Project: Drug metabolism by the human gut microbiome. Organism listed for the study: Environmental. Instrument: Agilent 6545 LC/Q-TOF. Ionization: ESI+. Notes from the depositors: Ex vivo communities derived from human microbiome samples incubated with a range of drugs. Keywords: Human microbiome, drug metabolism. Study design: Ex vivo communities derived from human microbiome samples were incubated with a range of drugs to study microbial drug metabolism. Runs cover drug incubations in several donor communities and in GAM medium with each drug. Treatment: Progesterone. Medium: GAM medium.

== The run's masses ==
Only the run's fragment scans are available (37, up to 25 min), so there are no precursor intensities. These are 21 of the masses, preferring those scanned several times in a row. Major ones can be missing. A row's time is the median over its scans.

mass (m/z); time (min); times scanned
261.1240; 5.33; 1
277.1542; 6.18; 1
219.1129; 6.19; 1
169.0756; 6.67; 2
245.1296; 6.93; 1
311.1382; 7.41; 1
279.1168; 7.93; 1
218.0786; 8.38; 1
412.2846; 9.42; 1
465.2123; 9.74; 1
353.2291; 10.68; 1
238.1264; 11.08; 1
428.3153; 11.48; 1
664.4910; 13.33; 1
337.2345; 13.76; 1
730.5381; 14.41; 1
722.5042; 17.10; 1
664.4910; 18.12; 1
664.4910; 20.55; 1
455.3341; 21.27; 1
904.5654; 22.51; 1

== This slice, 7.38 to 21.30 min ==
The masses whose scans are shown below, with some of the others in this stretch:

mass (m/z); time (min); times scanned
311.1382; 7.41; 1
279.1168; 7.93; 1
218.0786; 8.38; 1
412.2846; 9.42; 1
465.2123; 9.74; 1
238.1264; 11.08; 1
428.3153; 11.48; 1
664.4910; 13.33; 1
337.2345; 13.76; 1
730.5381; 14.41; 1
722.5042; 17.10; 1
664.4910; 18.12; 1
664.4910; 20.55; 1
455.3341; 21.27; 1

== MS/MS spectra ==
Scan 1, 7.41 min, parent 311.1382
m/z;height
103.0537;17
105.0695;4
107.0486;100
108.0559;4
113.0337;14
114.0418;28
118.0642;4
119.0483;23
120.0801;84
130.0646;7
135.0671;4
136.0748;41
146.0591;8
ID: Likely cyclo(L-Tyr-Phe), O=C1NC(Cc2ccc(O)cc2)C(=O)NC1Cc1ccccc1 or a close isomer (C18H18N2O3, [M+H]+). Likely class: Carboxylic acids and derivatives.
Annotated peaks: 103.0537: C8H7+ | 105.0695: C8H9+ | 107.0486: C7H7O+ | 113.0337: C4H5N2O2+ | 118.0642: C8H8N+ | 119.0483: C8H7O+ | 120.0801: C8H10N+ | 130.0646: C9H8N+ | 136.0748: C8H10NO+ | 146.0591: C9H8NO+

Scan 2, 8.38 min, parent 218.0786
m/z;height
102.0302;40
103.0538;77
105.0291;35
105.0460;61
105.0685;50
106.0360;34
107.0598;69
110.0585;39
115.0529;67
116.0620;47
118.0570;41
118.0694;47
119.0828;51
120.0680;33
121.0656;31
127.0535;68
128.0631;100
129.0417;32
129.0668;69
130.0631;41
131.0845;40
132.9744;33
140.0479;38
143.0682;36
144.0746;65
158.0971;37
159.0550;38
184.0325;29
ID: Ion formula probably C10H13NNaO3+.

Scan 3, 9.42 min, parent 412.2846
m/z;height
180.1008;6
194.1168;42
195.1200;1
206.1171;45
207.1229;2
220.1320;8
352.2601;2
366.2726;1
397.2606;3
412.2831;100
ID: Ion formula probably C26H38NO3+.
Annotated peaks: 180.1008: C10H14NO2+ | 194.1168: C11H16NO2+ | 206.1171: C12H16NO2+ | 220.1320: C13H18NO2+ | 412.2831: C26H38NO3+ precursor

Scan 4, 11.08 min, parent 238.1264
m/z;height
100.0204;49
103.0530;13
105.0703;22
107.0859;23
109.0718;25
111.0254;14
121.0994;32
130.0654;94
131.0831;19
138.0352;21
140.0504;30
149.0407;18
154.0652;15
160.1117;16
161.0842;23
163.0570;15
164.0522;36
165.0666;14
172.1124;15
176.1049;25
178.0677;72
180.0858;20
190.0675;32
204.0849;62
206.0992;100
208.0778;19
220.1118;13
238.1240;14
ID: Neutral losses: CH4O to 206.0992. Candidate ion formulas, none certain: C13H20NOS+ 0.77. Top candidate: [M+H]+ of C13H19NOS. Assuming C13H20NOS+: peaks explained: 208.0778 C11H14NOS+, 206.0992 C12H16NS+, 204.0849 C12H14NS+, 190.0675 C11H12NS+, 178.0677 C10H12NS+, 176.1049 C11H14NO+, 172.1124 C12H14N+, 164.0522 C9H10NS+, 163.0570 C10H11S+, 160.1117 C11H14N+, 149.0407 C9H9S+, 138.0352 C7H8NS+, 130.0654 C9H8N+, 121.0994 C9H13+, 111.0254 C6H7S+, 107.0859 C8H11+, 105.0703 C8H9+, 103.0530 C8H7+, 100.0204 C4H6NS+. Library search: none.

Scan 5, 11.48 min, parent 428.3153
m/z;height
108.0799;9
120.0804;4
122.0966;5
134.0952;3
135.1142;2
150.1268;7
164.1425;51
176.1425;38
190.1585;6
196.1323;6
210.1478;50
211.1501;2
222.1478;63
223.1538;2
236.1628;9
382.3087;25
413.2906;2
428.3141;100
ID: Ion C27H42NO3+, likely [M+H]+ of C27H41NO3; structure open. Likely class: Steroids and steroid derivatives.
Annotated peaks: 108.0799: C7H10N+ | 120.0804: C8H10N+ | 122.0966: C8H12N+ | 134.0952: C9H12N+ | 150.1268: C10H16N+ | 164.1425: C11H18N+ | 176.1425: C12H18N+ | 190.1585: C13H20N+ | 196.1323: C11H18NO2+ | 210.1478: C12H20NO2+ | 222.1478: C13H20NO2+ | 236.1628: C14H22NO2+ | 382.3087: C26H40NO+ (loss of CH2O2) | 428.3141: C27H42NO3+ precursor

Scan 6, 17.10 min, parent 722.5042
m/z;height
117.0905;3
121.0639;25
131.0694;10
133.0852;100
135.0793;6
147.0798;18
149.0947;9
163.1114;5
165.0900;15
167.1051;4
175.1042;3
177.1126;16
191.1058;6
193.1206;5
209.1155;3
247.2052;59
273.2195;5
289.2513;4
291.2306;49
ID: Tentatively CCCCCCCCCc1ccc(OCCOCCOCCOCCOCCOCCOCCOCCOCCOCCOCCO)cc1 or a related isomer (C37H68O12, [M+NH4]+). Likely class: Phenol ethers.
Candidates for C37H68O12 [M+NH4]+, with the chance of each: 0.39 CCCCCCCCCc1ccc(OCCOCCOCCOCCOCCOCCOCCOCCOCCOCCOCCO)cc1 | 0.05 CCCCCCC(C)(C)c1ccc(OCCOCCOCCOCCOCCOCCOCCOCCOCCOCCOCCO)cc1 | 0.05 CCC(C)CCC(CC)c1ccc(OCCOCCOCCOCCOCCOCCOCCOCCOCCOCCOCCO)cc1 | 0.04 CCCCCC(C)(CC)c1ccc(OCCOCCOCCOCCOCCOCCOCCOCCOCCOCCOCCO)cc1 | 0.47 other
Annotated peaks: 121.0639: C8H9O+ | 131.0694: C6H11O3+ | 133.0852: C6H13O3+ | 135.0793: C9H11O+ | 147.0798: C10H11O+ | 149.0947: C10H13O+ | 163.1114: C11H15O+ | 165.0900: C10H13O2+ | 177.1126: C8H17O4+ | 191.1058: C12H15O2+ | 193.1206: C12H17O2+ | 247.2052: C17H27O+ | 273.2195: C19H29O+ | 291.2306: C19H31O2+

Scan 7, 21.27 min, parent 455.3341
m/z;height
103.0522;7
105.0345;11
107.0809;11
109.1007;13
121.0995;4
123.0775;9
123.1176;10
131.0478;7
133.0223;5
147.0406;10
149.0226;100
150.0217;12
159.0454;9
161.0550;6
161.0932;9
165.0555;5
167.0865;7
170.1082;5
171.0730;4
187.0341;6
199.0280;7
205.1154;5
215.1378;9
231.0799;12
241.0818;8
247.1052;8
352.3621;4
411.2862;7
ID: Fragments with one fitting formula: 123.1176 C9H15+, 109.1007 C8H13+. Formula: undetermined. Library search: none.

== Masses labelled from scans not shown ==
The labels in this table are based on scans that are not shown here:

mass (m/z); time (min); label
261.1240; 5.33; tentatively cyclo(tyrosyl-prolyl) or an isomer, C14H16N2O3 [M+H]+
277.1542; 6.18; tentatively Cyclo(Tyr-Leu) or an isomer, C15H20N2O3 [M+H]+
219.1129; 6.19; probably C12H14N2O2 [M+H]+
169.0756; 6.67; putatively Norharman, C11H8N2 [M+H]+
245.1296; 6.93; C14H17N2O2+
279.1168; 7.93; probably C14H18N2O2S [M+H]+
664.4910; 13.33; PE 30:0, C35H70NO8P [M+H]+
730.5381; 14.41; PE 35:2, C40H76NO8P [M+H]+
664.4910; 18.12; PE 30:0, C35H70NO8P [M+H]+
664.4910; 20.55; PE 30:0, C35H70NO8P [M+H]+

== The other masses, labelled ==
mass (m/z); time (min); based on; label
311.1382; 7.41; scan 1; likely cyclo(L-Tyr-Phe) or an isomer, C18H18N2O3 [M+H]+
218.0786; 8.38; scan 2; tentatively C10H13NNaO3+
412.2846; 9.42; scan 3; tentatively C26H38NO3+
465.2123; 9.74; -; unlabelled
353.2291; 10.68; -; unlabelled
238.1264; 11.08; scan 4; unlabelled
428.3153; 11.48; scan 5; probably C27H41NO3 [M+H]+
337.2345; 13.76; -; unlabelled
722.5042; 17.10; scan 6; tentatively CCCCCCCCCc1ccc(OCCOCCOCCOCCOCCOCCOCCOCCOCCOCCOCCO)cc1 or an isomer, C37H68O12 [M+NH4]+, usually a lab contaminant
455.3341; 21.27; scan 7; unlabelled
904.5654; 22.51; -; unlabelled